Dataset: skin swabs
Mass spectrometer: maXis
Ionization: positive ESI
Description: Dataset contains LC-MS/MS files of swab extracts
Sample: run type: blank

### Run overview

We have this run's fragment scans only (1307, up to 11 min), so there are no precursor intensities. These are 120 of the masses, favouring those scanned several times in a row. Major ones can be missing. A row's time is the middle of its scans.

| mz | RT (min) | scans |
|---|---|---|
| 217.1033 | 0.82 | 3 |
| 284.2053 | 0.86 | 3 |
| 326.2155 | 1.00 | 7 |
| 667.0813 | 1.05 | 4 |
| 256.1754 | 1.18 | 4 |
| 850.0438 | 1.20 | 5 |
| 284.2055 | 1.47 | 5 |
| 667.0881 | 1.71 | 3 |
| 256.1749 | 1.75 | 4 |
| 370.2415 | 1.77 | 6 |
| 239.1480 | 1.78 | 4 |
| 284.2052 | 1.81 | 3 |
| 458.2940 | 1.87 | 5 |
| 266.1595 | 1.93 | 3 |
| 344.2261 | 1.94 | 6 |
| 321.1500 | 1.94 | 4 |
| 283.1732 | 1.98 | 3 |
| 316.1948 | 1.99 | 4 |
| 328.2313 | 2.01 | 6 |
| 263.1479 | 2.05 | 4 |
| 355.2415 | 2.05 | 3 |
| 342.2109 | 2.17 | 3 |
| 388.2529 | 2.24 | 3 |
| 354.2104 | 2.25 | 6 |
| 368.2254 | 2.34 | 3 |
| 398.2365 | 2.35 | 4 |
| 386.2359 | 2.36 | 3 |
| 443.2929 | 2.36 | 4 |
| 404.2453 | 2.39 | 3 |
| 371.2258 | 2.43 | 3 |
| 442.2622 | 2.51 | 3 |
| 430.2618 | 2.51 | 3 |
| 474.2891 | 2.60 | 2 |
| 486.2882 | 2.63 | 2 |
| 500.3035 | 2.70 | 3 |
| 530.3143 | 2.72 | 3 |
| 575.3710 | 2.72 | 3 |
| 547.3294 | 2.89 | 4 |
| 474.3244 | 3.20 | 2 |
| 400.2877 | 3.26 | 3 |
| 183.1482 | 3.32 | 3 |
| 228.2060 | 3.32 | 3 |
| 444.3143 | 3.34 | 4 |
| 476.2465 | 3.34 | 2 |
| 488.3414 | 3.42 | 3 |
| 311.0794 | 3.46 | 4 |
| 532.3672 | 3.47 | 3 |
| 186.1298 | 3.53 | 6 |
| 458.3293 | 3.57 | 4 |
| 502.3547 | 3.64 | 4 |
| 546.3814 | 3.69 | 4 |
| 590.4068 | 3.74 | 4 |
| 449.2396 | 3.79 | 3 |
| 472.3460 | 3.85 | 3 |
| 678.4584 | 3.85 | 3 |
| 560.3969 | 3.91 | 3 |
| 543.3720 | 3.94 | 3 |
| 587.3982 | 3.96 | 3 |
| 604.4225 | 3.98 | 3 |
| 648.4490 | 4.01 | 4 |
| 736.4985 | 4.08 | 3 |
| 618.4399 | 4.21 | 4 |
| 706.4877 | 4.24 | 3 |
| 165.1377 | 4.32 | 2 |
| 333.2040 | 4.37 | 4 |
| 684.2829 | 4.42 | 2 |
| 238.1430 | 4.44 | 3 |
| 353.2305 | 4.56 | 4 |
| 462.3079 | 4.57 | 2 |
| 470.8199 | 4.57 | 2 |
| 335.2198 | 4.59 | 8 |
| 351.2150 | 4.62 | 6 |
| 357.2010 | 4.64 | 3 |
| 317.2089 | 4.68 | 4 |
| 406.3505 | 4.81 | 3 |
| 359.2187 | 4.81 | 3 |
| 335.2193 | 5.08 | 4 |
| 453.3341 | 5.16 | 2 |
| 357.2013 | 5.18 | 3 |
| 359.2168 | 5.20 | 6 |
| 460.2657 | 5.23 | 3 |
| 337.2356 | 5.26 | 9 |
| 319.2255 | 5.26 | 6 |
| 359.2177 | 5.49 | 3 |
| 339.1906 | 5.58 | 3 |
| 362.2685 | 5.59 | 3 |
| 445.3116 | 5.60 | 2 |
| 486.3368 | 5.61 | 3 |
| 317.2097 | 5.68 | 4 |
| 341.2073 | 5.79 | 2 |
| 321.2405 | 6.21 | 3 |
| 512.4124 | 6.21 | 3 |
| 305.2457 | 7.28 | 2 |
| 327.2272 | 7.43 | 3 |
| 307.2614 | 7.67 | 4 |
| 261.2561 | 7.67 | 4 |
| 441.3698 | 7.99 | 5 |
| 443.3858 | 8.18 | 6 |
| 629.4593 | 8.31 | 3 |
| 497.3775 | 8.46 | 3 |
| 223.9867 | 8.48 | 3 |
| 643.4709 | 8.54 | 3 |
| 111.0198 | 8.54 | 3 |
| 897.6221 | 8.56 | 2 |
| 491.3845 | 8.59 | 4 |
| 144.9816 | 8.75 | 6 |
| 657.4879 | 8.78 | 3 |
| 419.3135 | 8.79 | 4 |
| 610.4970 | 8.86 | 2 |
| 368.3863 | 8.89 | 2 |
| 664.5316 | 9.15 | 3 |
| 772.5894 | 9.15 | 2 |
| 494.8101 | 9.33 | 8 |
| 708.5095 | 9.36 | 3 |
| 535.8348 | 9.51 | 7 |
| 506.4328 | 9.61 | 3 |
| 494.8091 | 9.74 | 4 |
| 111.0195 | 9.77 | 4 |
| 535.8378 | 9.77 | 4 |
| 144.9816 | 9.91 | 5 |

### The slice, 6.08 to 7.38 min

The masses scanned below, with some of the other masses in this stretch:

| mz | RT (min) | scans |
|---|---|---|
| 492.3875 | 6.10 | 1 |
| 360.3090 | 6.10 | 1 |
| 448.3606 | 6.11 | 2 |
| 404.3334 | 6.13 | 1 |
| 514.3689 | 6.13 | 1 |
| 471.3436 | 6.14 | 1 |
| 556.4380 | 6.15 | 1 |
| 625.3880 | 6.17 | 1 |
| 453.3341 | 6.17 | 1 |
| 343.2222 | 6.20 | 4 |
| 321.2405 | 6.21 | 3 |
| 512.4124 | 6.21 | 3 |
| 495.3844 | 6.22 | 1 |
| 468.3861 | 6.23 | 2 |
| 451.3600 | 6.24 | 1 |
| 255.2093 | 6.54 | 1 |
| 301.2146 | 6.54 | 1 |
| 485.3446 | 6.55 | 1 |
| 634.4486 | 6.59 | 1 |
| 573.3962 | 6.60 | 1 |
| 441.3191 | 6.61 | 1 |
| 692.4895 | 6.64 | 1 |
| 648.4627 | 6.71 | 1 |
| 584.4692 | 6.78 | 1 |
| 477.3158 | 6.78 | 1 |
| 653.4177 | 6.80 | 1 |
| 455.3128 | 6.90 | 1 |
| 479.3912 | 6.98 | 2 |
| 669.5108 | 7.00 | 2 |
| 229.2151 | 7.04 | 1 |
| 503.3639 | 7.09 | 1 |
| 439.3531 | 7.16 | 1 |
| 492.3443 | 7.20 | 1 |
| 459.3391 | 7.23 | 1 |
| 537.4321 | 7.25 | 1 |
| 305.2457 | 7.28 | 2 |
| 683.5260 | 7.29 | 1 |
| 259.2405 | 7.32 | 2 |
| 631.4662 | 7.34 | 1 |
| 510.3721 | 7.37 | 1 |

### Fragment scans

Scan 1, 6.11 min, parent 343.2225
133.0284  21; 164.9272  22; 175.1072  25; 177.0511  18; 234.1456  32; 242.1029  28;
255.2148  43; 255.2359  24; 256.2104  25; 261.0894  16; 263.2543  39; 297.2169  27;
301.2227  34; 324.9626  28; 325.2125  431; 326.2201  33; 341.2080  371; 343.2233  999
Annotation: Tentative composition C20H32NaO3+. This scan alone may not settle the call.
Assigned peaks: 133.0284 C8H5O2+; 175.1072 C10H16NaO+ loss of C10H16O2; 177.0511 C8H10NaO3+ loss of C12H22; 297.2169 C19H30NaO+ loss of CH2O2; 325.2125 C20H30NaO2+ loss of H2O; 343.2233 C20H32NaO3+ precursor

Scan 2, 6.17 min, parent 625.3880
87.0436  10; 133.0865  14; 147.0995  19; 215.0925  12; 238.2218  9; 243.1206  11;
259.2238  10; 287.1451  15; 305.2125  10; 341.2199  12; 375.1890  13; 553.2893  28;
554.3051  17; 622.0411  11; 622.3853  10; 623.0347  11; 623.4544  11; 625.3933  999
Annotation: Fragments with one fitting formula: 87.0436 C4H7O2+. No confident formula. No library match.

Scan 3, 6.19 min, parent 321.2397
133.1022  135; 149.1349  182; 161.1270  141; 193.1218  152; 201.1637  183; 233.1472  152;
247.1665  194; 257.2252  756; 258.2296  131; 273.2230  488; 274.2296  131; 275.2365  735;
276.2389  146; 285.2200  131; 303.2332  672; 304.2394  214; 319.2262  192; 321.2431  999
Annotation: Likely formula C20H32O3 ([M+H]+, ion C20H33O3+).
Assigned peaks: 133.1022 C10H13+ loss of C10H20O3; 193.1218 C12H17O2+ loss of C8H16O; 201.1637 C15H21+ loss of C5H12O3; 247.1665 C16H23O2+ loss of C4H10O; 257.2252 C19H29+ loss of CH2O2 + H2O; 273.2230 C19H29O+ loss of CH4O2; 275.2365 C19H31O+ loss of CH2O2; 285.2200 C20H29O+ loss of 2 H2O; 303.2332 C20H31O2+ loss of H2O; 321.2431 C20H33O3+ precursor

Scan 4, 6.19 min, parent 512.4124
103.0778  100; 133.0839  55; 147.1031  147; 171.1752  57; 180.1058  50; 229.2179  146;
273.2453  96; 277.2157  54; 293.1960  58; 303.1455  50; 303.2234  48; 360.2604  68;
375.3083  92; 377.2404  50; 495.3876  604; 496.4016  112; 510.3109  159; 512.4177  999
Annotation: Losses from the precursor: NH3 to 495.3876. No confident formula. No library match.

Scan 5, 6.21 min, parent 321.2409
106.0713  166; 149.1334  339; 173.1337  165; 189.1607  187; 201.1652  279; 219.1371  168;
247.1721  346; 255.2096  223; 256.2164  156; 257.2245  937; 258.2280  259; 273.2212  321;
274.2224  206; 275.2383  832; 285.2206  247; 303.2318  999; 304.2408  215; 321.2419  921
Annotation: Ion formula C20H33O3+; adduct and structure open.
Assigned peaks: 149.1334 C11H17+ loss of C9H16O3; 173.1337 C13H17+ loss of C7H16O3; 201.1652 C15H21+ loss of C5H12O3; 219.1371 C14H19O2+ loss of C6H14O; 255.2096 C19H27+; 257.2245 C19H29+ loss of CH2O2 + H2O; 273.2212 C19H29O+ loss of CH4O2; 275.2383 C19H31O+ loss of CH2O2; 285.2206 C20H29O+ loss of 2 H2O; 303.2318 C20H31O2+ loss of H2O; 321.2419 C20H33O3+ precursor

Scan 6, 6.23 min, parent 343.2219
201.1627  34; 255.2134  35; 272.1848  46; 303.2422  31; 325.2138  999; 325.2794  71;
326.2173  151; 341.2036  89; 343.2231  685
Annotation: Comes out with scan 3, and together they fit one molecule, C20H32O3, as [M+H]+ there and [M+Na]+ here. That would make the ion C20H32NaO3+.
Assigned peaks: 325.2138 C20H30NaO2+ loss of H2O; 343.2231 C20H32NaO3+ precursor

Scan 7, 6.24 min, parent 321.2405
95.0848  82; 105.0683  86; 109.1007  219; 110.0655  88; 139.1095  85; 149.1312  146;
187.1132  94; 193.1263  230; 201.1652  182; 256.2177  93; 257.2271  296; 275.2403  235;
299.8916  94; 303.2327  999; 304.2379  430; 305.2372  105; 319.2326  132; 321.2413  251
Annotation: Likely formula C20H32O3 ([M+H]+, ion C20H33O3+).
Assigned peaks: 95.0848 C7H11+; 105.0683 C8H9+; 109.1007 C8H13+; 149.1312 C11H17+ loss of C9H16O3; 201.1652 C15H21+ loss of C5H12O3; 257.2271 C19H29+ loss of CH2O2 + H2O; 303.2327 C20H31O2+ loss of H2O; 321.2413 C20H33O3+ precursor

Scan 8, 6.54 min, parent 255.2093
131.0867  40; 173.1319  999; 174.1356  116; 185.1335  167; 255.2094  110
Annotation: Ion formula C19H27+; adduct and structure open.
Assigned peaks: 173.1319 C13H17+ loss of C6H10; 185.1335 C14H17+ loss of C5H10; 255.2094 C19H27+ precursor

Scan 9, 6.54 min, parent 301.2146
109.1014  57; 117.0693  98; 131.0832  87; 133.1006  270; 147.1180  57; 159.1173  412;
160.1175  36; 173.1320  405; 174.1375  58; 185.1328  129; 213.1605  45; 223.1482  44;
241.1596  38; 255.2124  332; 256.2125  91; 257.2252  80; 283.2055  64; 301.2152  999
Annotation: Ion formula C20H29O2+; adduct and structure open. Likely class: Prenol lipids.
Assigned peaks: 109.1014 C8H13+ loss of C12H16O2; 117.0693 C9H9+ loss of C11H20O2; 133.1006 C10H13+ loss of C10H16O2; 147.1180 C11H15+ loss of C9H14O2; 159.1173 C12H15+ loss of C8H14O2; 173.1320 C13H17+ loss of C7H12O2; 185.1328 C14H17+ loss of C6H12O2; 223.1482 C17H19+; 241.1596 C17H21O+ loss of C3H8O; 255.2124 C19H27+ loss of CH2O2; 257.2252 C19H29+ loss of CO2; 283.2055 C20H27O+ loss of H2O; 301.2152 C20H29O2+ precursor

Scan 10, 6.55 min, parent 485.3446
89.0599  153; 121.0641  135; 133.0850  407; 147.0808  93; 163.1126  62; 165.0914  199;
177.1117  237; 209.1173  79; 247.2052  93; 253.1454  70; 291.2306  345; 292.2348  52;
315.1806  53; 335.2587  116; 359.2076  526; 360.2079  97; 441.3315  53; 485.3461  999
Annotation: Likely formula C27H48O7 ([M+H]+, ion C27H49O7+). Likely class: Benzene and substituted derivatives.
Chance of each structure for C27H48O7 [M+H]+: CCCCCCCCCc1ccc(OCCOCCOCCOCCOCCOCCO)cc1 0.11; CCCCCCC(C)(C)c1ccc(OCCOCCOCCOCCOCCOCCO)cc1 0.11; other 0.78
Assigned peaks: 121.0641 C8H9O+; 147.0808 C10H11O+; 163.1126 C11H15O+; 165.0914 C10H13O2+; 209.1173 C12H17O3+; 247.2052 C17H27O+; 253.1454 C14H21O4+; 291.2306 C19H31O2+ loss of C8H18O5; 315.1806 C16H27O6+ loss of C11H22O; 335.2587 C21H35O3+ loss of C6H14O4; 359.2076 C18H31O7+ loss of C9H18; 485.3461 C27H49O7+ precursor

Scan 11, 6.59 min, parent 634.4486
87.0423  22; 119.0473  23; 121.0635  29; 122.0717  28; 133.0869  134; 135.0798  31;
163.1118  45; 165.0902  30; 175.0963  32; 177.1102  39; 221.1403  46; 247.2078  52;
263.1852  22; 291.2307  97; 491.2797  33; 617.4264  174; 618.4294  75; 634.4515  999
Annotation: Ion formula C33H64NO10+; adduct and structure open.
Assigned peaks: 87.0423 C4H7O2+; 119.0473 C8H7O+; 121.0635 C8H9O+; 133.0869 C6H13O3+; 135.0798 C9H11O+; 163.1118 C11H15O+; 165.0902 C10H13O2+; 175.0963 C8H15O4+; 177.1102 C8H17O4+; 247.2078 C17H27O+; 263.1852 C13H27O5+; 291.2307 C19H31O2+; 491.2797 C24H43O10+ loss of C9H21N; 617.4264 C33H61O10+ loss of NH3; 634.4515 C33H64NO10+ precursor

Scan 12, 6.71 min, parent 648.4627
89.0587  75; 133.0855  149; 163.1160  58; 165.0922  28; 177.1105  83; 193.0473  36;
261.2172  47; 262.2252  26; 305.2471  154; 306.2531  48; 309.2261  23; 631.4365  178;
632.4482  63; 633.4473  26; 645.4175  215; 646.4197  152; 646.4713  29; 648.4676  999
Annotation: Losses from the precursor: NH3 to 631.4365. Fragments with one fitting formula: 89.0587 C4H9O2+. Possible markers: 89.0587 (polyethylene glycol unit). No confident formula. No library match.

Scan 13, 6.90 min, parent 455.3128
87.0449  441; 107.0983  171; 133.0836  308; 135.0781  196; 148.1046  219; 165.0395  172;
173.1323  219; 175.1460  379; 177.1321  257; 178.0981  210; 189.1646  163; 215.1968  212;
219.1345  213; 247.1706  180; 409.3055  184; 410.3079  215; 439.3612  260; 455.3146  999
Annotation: Tentative composition C29H43O4+. This scan alone may not settle the call. Much of the strong signal is not assigned to this ion.

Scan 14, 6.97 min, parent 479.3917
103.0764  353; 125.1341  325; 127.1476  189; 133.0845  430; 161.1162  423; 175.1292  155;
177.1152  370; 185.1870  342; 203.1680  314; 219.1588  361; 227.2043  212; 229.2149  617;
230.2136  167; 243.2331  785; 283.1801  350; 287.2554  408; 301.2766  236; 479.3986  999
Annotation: Fragments with one fitting formula: 127.1476 C9H19+, 125.1341 C9H17+. No confident formula. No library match.

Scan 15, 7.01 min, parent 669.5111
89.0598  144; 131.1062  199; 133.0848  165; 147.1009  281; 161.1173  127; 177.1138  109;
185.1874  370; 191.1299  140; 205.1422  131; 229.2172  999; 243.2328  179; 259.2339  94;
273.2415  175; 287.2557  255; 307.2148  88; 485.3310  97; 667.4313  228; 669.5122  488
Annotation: Fragments with one fitting formula: 89.0598 C4H9O2+. No confident formula. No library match.

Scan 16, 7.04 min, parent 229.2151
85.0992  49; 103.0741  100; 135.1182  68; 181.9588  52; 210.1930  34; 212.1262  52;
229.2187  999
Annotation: Likely formula C14H28O2 ([M+H]+, ion C14H29O2+).

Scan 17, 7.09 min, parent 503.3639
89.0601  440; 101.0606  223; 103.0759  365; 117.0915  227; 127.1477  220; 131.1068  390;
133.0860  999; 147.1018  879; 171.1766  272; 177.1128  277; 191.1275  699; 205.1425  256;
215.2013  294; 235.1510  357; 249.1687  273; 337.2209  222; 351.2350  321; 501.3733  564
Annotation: Fragments with one fitting formula: 127.1477 C9H19+, 89.0601 C4H9O2+. Possible markers: 89.0601 (polyethylene glycol unit). No confident formula. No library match.

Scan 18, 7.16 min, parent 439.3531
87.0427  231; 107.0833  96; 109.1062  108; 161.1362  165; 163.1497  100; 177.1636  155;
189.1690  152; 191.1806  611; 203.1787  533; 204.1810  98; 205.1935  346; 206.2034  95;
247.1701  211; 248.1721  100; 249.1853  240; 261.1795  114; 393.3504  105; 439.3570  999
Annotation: Tentative composition C30H47O2+. Likely class: Prenol lipids.
Chance of each structure for C30H48O3 [M+H-H2O]+: Maprounic acid b805169k075, CC1CCC2(C)CCC3(C)C(=CCC4C5(C)CCC(O)C(C)(C)C5CCC43C)C2C1C(=O)O 0.11; Ursolic acid (Malol), CC1CC(C(=O)O)C2CCC3(C)C(=CCC4C5(C)CCC(O)C(C)(C)C5CCC43C)C2C1C 0.05; Dulcioic acid, CC1C(C(=O)O)CCC2(C)CCC3(C)C(=CCC4C5(C)CCC(O)C(C)(C)C5CCC43C)C12 0.03; other 0.81
Assigned peaks: 87.0427 C4H7O2+; 163.1497 C12H19+; 177.1636 C13H21+; 191.1806 C14H23+; 203.1787 C15H23+; 205.1935 C15H25+; 247.1701 C16H23O2+ loss of C14H24; 249.1853 C16H25O2+ loss of C14H22; 393.3504 C29H45+ loss of CH2O2; 439.3570 C30H47O2+ precursor

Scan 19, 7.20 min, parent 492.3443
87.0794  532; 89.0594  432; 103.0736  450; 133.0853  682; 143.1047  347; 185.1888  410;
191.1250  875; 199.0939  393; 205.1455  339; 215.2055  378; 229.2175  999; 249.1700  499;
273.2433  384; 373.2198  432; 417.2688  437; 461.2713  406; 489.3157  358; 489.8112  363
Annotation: Fragments with one fitting formula: 89.0594 C4H9O2+. Possible markers: 89.0594 (polyethylene glycol unit). No confident formula. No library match.

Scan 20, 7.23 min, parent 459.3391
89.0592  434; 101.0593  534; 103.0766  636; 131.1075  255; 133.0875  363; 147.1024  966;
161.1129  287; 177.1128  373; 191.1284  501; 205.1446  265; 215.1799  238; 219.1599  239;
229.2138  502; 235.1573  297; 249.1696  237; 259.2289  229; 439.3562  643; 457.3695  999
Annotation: Fragments with one fitting formula: 89.0592 C4H9O2+. Possible markers: 89.0592 (polyethylene glycol unit). No confident formula. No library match.

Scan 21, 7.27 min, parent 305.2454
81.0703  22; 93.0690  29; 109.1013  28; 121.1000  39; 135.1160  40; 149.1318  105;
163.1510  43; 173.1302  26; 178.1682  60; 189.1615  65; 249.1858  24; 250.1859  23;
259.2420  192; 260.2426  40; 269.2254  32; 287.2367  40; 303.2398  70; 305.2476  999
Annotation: Ion formula C20H33O2+; adduct and structure open.
Assigned peaks: 81.0703 C6H9+; 93.0690 C7H9+; 109.1013 C8H13+ loss of C12H20O2; 121.1000 C9H13+ loss of C11H20O2; 135.1160 C10H15+ loss of C10H18O2; 149.1318 C11H17+ loss of C9H16O2; 173.1302 C13H17+ loss of C7H16O2; 189.1615 C14H21+ loss of C6H12O2; 249.1858 C16H25O2+ loss of C4H8; 259.2420 C19H31+ loss of CH2O2; 269.2254 C20H29+ loss of 2 H2O; 287.2367 C20H31O+ loss of H2O; 305.2476 C20H33O2+ precursor

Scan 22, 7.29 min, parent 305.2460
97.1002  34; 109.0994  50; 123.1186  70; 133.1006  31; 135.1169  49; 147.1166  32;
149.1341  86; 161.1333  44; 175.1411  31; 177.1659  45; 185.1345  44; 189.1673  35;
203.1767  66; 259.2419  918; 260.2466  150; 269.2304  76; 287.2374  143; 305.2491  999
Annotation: Ion formula C20H33O2+; adduct and structure open.
Assigned peaks: 109.0994 C8H13+ loss of C12H20O2; 123.1186 C9H15+ loss of C11H18O2; 135.1169 C10H15+ loss of C10H18O2; 149.1341 C11H17+ loss of C9H16O2; 161.1333 C12H17+ loss of C8H16O2; 259.2419 C19H31+ loss of CH2O2; 287.2374 C20H31O+ loss of H2O; 305.2491 C20H33O2+ precursor

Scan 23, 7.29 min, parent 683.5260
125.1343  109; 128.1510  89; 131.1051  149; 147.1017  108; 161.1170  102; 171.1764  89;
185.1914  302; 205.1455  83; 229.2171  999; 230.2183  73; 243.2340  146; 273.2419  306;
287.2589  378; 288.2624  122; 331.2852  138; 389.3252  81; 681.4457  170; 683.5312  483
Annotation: Formula candidates: C43H71O6+, score 0.34. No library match.

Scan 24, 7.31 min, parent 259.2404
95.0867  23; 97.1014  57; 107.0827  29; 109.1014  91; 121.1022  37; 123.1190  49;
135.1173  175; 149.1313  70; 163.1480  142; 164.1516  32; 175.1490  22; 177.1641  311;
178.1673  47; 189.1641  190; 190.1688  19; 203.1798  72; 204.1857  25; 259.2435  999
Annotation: Ion formula C19H31+; adduct and structure open.
Assigned peaks: 95.0867 C7H11+ loss of C12H20; 97.1014 C7H13+ loss of C12H18; 109.1014 C8H13+ loss of C11H18; 121.1022 C9H13+ loss of C10H18; 135.1173 C10H15+ loss of C9H16; 149.1313 C11H17+ loss of C8H14; 163.1480 C12H19+ loss of C7H12; 175.1490 C13H19+ loss of C6H12; 177.1641 C13H21+ loss of C6H10; 189.1641 C14H21+ loss of C5H10; 203.1798 C15H23+ loss of C4H8; 259.2435 C19H31+ precursor

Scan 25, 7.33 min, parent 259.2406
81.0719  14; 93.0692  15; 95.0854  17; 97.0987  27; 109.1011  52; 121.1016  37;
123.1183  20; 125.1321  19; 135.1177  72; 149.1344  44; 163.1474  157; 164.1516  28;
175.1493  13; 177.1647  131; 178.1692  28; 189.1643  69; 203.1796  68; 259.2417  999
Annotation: Ion formula C19H31+; adduct and structure open.
Assigned peaks: 93.0692 C7H9+ loss of C12H22; 95.0854 C7H11+ loss of C12H20; 109.1011 C8H13+ loss of C11H18; 121.1016 C9H13+ loss of C10H18; 123.1183 C9H15+ loss of C10H16; 125.1321 C9H17+ loss of C10H14; 135.1177 C10H15+ loss of C9H16; 163.1474 C12H19+ loss of C7H12; 175.1493 C13H19+ loss of C6H12; 177.1647 C13H21+ loss of C6H10; 189.1643 C14H21+ loss of C5H10; 203.1796 C15H23+ loss of C4H8; 259.2417 C19H31+ precursor

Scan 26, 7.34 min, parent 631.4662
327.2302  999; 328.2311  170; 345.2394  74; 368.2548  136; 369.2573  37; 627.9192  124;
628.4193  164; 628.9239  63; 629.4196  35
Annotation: Tentative composition C40H64NaO4+.

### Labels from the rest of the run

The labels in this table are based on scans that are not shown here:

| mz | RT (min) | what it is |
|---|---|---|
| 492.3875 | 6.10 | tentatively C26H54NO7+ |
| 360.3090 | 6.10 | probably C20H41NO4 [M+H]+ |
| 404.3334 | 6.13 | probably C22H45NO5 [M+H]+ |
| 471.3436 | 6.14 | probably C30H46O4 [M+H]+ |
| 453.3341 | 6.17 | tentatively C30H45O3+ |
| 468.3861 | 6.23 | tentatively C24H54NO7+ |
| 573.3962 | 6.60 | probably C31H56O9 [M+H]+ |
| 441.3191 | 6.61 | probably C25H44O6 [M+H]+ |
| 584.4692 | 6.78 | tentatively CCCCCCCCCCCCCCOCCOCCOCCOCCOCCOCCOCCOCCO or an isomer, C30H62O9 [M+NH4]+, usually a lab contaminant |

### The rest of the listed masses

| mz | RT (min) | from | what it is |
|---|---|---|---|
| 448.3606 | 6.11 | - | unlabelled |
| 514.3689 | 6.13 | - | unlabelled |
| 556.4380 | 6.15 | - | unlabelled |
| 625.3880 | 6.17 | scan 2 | unlabelled |
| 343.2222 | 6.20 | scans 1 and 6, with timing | probably [M+Na]+ of the molecule that gives 321.2405 (C20H32O3) |
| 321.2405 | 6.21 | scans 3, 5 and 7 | probably C20H32O3 [M+H]+ |
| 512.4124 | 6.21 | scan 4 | unlabelled |
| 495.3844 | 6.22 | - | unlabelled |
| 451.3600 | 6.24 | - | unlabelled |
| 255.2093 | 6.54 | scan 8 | C19H27+ |
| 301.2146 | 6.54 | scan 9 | C20H29O2+ |
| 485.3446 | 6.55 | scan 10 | probably C27H48O7 [M+H]+ |
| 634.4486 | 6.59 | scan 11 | C33H64NO10+ |
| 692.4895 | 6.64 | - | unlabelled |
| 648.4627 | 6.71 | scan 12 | unlabelled |
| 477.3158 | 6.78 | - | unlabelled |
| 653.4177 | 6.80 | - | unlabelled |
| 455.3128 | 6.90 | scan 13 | tentatively C29H43O4+ (the spectrum may be mixed) |
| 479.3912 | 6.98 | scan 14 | unlabelled |
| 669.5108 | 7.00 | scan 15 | unlabelled |
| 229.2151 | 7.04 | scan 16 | probably C14H28O2 [M+H]+ |
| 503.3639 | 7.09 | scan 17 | unlabelled |
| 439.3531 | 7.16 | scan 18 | tentatively C30H47O2+ |
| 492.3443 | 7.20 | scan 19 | unlabelled |
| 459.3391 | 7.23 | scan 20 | unlabelled |
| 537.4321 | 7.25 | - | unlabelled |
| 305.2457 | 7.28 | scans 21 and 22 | C20H33O2+ |
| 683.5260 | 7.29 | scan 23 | unlabelled |
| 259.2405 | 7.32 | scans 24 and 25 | C19H31+ |
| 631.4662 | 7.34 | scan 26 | tentatively C40H64NaO4+ |
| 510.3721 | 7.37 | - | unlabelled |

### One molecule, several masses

- At 6.21 min, 2 masses probably come from one molecule, C20H32O3: 321.2405 [M+H]+ and 343.2222 [M+Na]+.